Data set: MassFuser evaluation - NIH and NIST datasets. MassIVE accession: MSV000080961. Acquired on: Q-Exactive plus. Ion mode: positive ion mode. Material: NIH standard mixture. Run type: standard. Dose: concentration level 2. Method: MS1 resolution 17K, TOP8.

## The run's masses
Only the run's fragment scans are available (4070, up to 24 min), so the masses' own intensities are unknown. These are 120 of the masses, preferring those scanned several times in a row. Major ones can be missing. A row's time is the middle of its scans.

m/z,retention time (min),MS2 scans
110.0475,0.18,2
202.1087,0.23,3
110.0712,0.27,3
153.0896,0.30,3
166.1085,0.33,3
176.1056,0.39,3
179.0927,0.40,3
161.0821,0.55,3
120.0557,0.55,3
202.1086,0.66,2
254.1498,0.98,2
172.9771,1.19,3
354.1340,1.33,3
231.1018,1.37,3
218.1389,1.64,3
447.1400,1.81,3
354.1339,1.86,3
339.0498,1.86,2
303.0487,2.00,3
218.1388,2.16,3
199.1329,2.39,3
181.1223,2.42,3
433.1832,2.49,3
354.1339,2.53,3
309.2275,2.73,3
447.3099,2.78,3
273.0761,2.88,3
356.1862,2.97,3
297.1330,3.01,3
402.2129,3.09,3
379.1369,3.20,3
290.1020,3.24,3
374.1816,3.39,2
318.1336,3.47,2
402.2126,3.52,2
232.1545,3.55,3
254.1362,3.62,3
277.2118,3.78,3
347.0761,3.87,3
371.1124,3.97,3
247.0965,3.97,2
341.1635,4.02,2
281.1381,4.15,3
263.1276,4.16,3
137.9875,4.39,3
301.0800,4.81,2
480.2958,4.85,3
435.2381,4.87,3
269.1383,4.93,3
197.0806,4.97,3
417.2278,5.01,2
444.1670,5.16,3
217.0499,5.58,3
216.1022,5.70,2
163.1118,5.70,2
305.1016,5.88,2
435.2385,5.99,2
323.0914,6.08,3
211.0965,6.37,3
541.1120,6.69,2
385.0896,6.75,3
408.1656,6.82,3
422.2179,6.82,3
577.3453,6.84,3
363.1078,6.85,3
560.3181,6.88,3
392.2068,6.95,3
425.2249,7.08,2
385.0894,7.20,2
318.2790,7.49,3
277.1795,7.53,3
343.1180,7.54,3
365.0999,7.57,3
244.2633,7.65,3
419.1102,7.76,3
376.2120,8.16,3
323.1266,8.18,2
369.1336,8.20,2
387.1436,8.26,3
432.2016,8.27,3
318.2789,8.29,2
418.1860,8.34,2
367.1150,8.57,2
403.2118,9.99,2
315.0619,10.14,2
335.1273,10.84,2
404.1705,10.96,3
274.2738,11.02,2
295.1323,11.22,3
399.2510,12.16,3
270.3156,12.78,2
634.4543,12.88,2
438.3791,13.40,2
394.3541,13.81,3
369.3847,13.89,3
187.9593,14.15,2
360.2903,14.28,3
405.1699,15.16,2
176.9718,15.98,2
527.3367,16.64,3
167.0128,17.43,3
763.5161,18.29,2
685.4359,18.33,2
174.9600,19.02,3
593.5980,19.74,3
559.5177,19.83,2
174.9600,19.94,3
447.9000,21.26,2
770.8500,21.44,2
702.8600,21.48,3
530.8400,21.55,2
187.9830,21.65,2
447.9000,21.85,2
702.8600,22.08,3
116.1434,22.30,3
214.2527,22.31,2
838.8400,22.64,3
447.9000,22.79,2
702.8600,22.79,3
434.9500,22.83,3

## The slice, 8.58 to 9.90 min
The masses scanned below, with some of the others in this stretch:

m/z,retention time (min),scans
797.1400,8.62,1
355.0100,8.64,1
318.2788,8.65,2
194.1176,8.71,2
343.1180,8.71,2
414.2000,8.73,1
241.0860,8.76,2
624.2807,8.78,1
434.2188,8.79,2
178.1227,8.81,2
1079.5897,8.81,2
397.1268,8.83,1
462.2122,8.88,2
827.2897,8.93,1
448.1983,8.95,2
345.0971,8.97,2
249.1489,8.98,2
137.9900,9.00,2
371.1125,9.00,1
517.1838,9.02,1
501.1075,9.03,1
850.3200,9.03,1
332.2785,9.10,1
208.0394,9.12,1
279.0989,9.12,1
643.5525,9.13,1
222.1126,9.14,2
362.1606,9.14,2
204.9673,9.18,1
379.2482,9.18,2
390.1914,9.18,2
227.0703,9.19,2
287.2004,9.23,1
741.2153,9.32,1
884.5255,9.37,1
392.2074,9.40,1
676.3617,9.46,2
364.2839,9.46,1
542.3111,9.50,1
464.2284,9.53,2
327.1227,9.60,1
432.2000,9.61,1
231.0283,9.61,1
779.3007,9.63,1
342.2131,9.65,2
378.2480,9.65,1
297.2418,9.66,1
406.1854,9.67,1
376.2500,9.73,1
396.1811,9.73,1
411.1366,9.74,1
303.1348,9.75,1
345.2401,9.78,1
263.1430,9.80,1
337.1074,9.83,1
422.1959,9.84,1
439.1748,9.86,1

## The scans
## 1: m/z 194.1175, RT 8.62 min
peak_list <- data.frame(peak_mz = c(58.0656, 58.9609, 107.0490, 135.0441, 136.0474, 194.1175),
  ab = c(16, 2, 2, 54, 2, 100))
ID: Tentatively (4-carboxyphenyl)methyl-trimethylazanium, C[N+](C)(C)Cc1ccc(C(=O)O)cc1 (C11H16NO2, [M]+). (p = 0.58).
Possible structures for C11H16NO2 [M]+ (probability):
- (4-carboxyphenyl)methyl-trimethylazanium, C[N+](C)(C)Cc1ccc(C(=O)O)cc1 0.58
- (3-carboxyphenyl)methyl-trimethylazanium, C[N+](C)(C)Cc1cccc(C(=O)O)c1 0.06
- not listed 0.36
Peak assignments:
- 58.0656: C3H8N+
- 107.0490: C7H7O+ loss of C4H9NO
- 135.0441: C8H7O2+ loss of C3H9N
- 194.1175: precursor

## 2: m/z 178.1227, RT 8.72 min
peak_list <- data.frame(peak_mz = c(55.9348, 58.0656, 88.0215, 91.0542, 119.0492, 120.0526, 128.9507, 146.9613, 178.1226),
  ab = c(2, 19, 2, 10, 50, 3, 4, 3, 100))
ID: Composition C11H16NO+; not identified further. (p = 1.00). Class: Benzene and substituted derivatives.
Possible structures for C11H16NO [M]+ (probability):
- (3-formylphenyl)methyl-trimethylazanium, C[N+](C)(C)Cc1cccc(C=O)c1 0.18
- (2-formylphenyl)methyl-trimethylazanium, C[N+](C)(C)Cc1ccccc1C=O 0.18
- trimethyl(phenacyl)azanium, C[N+](C)(C)CC(=O)c1ccccc1 0.16
- (4-formylphenyl)methyl-trimethylazanium, C[N+](C)(C)Cc1ccc(C=O)cc1 0.04
- not listed 0.44
Peak assignments:
- 58.0656: C3H8N+
- 91.0542: C7H7+ loss of C4H9NO
- 119.0492: C8H7O+ loss of C3H9N
- 178.1226: precursor

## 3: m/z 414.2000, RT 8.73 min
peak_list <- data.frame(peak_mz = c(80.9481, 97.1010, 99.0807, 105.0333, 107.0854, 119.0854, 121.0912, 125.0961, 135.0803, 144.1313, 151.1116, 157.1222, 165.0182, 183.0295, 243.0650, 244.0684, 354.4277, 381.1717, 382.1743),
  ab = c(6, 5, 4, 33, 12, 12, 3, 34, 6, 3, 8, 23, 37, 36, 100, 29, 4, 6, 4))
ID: By mass alone: 119.0854 C9H11+, 107.0854 C8H11+.

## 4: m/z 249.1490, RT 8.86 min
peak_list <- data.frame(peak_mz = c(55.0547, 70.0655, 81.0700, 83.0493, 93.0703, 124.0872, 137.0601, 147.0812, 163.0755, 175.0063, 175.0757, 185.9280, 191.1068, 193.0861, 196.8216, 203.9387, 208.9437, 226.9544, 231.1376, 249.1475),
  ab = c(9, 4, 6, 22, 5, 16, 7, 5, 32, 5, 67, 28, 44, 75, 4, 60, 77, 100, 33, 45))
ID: Ion C15H21O3+, likely [M+H]+ of C15H20O3; structure open.

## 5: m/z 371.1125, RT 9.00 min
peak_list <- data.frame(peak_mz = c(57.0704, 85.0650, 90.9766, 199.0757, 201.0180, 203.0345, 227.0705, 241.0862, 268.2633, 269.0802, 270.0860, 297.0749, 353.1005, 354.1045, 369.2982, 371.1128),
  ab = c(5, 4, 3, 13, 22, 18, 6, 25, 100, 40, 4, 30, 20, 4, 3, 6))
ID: Ion formula probably C20H19O7+. (p = 0.82).
Peak assignments:
- 57.0704: C4H9+
- 85.0650: C5H9O+
- 199.0757: C13H11O2+
- 203.0345: C11H7O4+
- 227.0705: C14H11O3+
- 241.0862: C15H13O3+
- 269.0802: C16H13O4+
- 297.0749: C17H13O5+ loss of C3H6O2
- 353.1005: C20H17O6+ loss of H2O
- 371.1128: precursor

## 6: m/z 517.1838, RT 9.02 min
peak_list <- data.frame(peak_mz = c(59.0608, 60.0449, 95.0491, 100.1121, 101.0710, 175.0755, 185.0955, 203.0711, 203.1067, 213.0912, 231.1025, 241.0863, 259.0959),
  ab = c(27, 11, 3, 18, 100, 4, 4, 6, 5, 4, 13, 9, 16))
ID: By mass alone: 101.0710 C4H9N2O+, 100.1121 C6H14N+, 60.0449 C2H6NO+, 59.0608 C2H7N2+.

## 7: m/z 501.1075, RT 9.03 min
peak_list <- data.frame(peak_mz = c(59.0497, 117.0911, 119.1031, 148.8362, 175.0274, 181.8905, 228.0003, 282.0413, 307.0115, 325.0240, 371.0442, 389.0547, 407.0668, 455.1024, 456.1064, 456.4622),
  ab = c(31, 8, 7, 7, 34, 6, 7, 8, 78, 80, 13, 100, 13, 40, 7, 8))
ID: Neutral losses: CH2O2 to 455.1024. By mass alone: 117.0911 C6H13O2+, 59.0497 C3H7O+.

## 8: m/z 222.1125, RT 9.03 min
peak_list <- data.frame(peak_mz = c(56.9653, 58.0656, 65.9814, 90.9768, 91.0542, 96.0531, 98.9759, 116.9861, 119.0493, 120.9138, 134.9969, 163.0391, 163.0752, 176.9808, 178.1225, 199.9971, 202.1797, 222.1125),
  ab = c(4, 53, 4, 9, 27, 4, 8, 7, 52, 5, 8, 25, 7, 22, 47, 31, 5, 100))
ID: Ion formula probably C12H16NO3+. (p = 0.77).
Peak assignments:
- 58.0656: C3H8N+
- 91.0542: C7H7+
- 119.0493: C8H7O+
- 163.0391: C9H7O3+ loss of C3H9N
- 163.0752: C10H11O2+ loss of C2H5NO
- 178.1225: C11H16NO+ loss of CO2
- 222.1125: precursor

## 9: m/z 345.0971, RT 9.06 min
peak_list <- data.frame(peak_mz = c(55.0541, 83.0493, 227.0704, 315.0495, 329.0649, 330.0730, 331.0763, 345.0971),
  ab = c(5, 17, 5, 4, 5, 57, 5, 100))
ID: [M+H]+ of C18H16O7; probably Pachypodol, COc1cc(O)c2c(=O)c(OC)c(-c3ccc(O)c(OC)c3)oc2c1 or a near isomer. (p = 0.74). Class: Flavonoids.
Possible structures for C18H16O7 [M+H]+ (probability):
- Pachypodol, COc1cc(O)c2c(=O)c(OC)c(-c3ccc(O)c(OC)c3)oc2c1 0.39
- Ayanin, COc1cc(O)c2c(=O)c(OC)c(-c3ccc(OC)c(O)c3)oc2c1 0.14
- COc1ccc(-c2oc3cc(O)c(OC)cc3c(=O)c2OC)cc1O 0.03
- not listed 0.44
Peak assignments:
- 55.0541: C4H7+
- 83.0493: C5H7O+
- 227.0704: C14H11O3+
- 315.0495: C16H11O7+ loss of C2H6
- 329.0649: C17H13O7+ loss of CH4
- 330.0730: C17H14O7+•
- 345.0971: precursor

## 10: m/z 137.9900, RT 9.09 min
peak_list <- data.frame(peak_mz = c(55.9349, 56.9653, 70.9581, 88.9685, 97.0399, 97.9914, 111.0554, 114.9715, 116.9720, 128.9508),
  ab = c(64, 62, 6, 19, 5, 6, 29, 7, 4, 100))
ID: Reads as inorganic or metal-containing ion. (p = 0.80)

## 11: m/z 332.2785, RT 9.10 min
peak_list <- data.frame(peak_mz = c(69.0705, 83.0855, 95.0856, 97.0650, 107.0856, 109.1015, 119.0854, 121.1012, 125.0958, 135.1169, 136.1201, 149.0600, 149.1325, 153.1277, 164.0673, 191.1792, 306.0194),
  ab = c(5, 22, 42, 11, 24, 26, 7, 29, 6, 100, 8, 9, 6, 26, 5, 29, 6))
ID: Ion C18H38NO4+, likely [M+NH4]+ of C18H34O4; structure open. (p = 0.88).
Possible structures for C18H34O4 [M+NH4]+ (probability):
- CC(C)CC(C)(C#CC(C)(CC(C)C)OCCO)OCCO 0.29
- not listed 0.71
Peak assignments:
- 69.0705: C5H9+
- 83.0855: C6H11+
- 95.0856: C7H11+
- 97.0650: C6H9O+
- 107.0856: C8H11+
- 109.1015: C8H13+
- 119.0854: C9H11+
- 121.1012: C9H13+
- 125.0958: C8H13O+
- 135.1169: C10H15+
- 149.1325: C11H17+
- 153.1277: C10H17O+

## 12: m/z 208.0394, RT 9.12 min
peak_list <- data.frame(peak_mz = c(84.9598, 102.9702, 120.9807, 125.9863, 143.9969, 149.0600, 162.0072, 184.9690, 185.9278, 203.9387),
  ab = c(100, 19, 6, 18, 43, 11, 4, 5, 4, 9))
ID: Reads as inorganic or metal-containing ion. (p = 0.80)

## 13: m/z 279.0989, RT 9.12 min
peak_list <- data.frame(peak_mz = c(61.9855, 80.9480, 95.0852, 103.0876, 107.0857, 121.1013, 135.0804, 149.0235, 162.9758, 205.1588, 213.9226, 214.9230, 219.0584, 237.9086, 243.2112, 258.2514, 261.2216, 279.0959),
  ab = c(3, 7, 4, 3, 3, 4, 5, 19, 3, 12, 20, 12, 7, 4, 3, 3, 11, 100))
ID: By mass alone: 121.1013 C9H13+, 107.0857 C8H11+, 95.0852 C7H11+.

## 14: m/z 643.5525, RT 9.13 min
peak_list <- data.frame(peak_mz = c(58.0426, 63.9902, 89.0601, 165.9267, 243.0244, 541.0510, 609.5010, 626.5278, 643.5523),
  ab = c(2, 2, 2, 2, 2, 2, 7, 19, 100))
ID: Neutral losses: NH3 to 626.5278. By mass alone: 89.0601 C4H9O2+.

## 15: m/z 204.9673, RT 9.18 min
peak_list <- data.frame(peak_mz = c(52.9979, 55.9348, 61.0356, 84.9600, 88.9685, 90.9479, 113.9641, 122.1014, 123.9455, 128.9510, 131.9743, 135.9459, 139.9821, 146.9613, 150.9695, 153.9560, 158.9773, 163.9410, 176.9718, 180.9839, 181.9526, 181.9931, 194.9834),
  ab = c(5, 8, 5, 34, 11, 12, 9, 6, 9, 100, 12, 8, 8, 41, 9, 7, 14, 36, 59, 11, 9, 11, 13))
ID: Reads as inorganic or metal-containing ion. (p = 0.80)

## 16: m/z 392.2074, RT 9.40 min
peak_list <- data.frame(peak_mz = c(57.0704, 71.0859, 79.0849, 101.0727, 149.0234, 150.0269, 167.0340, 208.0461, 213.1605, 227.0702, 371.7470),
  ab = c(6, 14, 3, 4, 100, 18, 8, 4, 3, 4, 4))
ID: Ion C21H30NO6+, likely [M+NH4]+ of C21H26O6; structure open. This scan alone may not settle the call. (p = 0.90).
Peak assignments:
- 57.0704: C4H9+
- 71.0859: C5H11+
- 149.0234: C8H5O3+
- 167.0340: C8H7O4+

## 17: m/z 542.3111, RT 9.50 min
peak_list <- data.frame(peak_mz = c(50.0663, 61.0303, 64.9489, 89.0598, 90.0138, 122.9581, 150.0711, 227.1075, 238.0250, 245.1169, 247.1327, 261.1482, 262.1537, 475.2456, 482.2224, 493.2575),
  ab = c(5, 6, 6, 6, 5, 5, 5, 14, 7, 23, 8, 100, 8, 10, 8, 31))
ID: Ion C31H44NO7+, likely [M+NH4]+ of C31H40O7; structure open. This scan alone may not settle the call. (p = 0.91).
Peak assignments:
- 227.1075: C15H15O2+
- 245.1169: C15H17O3+
- 247.1327: C15H19O3+
- 261.1482: C16H21O3+
- 475.2456: C30H35O5+
- 493.2575: C30H37O6+

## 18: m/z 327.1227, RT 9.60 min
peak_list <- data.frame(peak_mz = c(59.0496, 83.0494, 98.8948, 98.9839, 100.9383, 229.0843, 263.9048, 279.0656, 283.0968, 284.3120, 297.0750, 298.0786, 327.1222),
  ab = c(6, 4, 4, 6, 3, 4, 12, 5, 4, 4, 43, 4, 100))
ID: Ion formula probably C19H19O5+. (p = 0.65).
Peak assignments:
- 59.0496: C3H7O+
- 83.0494: C5H7O+
- 279.0656: C17H11O4+
- 283.0968: C17H15O4+ loss of C2H4O
- 297.0750: C17H13O5+ loss of C2H6
- 327.1222: precursor

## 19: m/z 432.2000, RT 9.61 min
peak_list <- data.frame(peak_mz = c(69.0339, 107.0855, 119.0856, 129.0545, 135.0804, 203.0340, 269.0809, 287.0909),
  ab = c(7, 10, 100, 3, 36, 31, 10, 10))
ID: By mass alone: 135.0804 C9H11O+, 119.0856 C9H11+, 107.0855 C8H11+, 69.0339 C4H5O+. Candidate ion formulas, none certain: C23H30NO7+, score 0.11.

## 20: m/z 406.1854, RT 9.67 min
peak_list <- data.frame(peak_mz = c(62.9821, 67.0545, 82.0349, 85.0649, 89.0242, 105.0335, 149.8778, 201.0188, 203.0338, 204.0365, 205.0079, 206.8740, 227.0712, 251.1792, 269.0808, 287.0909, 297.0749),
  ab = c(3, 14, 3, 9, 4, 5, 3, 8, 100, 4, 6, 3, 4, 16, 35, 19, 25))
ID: [M+NH4]+ of C21H24O7; a weak lead is Heraclenol 2'-(3-methylbutanoate), CC(C)CC(=O)OC(COc1c2occc2cc2ccc(=O)oc12)C(C)(C)O or something close to it. (p = 0.64). Class: Coumarins and derivatives.
Peak assignments:
- 67.0545: C5H7+
- 85.0649: C5H9O+
- 105.0335: C7H5O+
- 203.0338: C11H7O4+
- 227.0712: C14H11O3+
- 251.1792: C19H23+
- 287.0909: C16H15O5+

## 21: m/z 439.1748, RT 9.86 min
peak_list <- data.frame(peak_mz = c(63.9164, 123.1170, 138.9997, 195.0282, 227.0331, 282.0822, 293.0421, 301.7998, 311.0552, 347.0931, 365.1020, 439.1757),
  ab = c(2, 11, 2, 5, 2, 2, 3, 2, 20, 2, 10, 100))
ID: Ion C25H27O7+, likely [M+H]+ of C25H26O7; structure open. (p = 0.90). Class: Isoflavonoids.
Peak assignments:
- 123.1170: C9H15+
- 195.0282: C9H7O5+
- 227.0331: C13H7O4+
- 311.0552: C17H11O6+
- 365.1020: C21H17O6+ loss of C4H10O
- 439.1757: precursor

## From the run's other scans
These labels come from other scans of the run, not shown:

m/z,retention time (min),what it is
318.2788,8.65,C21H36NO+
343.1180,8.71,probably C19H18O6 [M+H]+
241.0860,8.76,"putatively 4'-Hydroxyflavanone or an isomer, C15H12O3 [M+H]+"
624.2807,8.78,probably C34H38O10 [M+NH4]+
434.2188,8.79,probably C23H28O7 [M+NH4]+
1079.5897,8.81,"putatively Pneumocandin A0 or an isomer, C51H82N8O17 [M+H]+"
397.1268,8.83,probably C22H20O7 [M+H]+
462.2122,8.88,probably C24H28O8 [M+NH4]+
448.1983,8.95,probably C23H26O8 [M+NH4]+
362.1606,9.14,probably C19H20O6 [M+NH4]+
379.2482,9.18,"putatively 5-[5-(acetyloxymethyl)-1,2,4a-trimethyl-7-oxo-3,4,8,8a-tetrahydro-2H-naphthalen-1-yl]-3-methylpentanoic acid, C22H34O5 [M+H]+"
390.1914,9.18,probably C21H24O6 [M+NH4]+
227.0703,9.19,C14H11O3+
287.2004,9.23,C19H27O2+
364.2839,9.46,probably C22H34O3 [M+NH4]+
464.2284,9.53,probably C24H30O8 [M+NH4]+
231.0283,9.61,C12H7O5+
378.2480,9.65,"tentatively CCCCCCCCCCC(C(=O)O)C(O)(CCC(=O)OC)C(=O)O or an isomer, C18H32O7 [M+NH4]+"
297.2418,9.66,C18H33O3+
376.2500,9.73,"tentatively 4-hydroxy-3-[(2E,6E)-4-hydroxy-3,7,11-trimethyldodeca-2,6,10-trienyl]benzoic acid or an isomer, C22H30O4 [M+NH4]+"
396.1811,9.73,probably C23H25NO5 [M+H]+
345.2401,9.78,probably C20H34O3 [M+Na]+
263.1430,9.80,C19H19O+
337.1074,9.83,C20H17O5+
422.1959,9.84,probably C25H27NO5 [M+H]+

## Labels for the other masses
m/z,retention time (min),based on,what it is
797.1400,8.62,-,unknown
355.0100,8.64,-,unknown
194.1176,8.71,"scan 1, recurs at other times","tentatively (4-carboxyphenyl)methyl-trimethylazanium, C11H16NO2 [M]+, usually a lab contaminant (perhaps background, or a peak's tail)"
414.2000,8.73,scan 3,unknown
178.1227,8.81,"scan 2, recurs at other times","C11H16NO+ (perhaps background, or a peak's tail)"
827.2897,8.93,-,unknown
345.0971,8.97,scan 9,"likely Pachypodol or an isomer, C18H16O7 [M+H]+"
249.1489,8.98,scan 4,probably C15H20O3 [M+H]+
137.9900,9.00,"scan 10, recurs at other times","probably an inorganic or metal-containing ion (perhaps background, or a peak's tail)"
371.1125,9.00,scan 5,tentatively C20H19O7+
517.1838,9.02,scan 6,unknown
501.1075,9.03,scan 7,unknown
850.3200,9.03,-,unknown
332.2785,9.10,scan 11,probably C18H34O4 [M+NH4]+
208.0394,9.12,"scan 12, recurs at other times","probably an inorganic or metal-containing ion (perhaps background, or a peak's tail)"
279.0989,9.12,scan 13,unknown
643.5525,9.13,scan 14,unknown
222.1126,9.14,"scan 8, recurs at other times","tentatively C12H16NO3+ (perhaps background, or a peak's tail)"
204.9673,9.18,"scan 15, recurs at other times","probably an inorganic or metal-containing ion (perhaps background, or a peak's tail)"
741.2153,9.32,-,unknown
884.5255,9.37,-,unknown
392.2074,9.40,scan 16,probably C21H26O6 [M+NH4]+
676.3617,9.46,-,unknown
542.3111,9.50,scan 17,probably C31H40O7 [M+NH4]+
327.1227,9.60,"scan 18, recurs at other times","tentatively C19H19O5+ (perhaps background, or a peak's tail)"
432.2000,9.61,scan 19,unknown
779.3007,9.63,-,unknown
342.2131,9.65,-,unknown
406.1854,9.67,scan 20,"tentatively Heraclenol 2'-(3-methylbutanoate) or an isomer, C21H24O7 [M+NH4]+"
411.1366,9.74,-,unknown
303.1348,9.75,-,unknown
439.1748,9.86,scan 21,probably C25H26O7 [M+H]+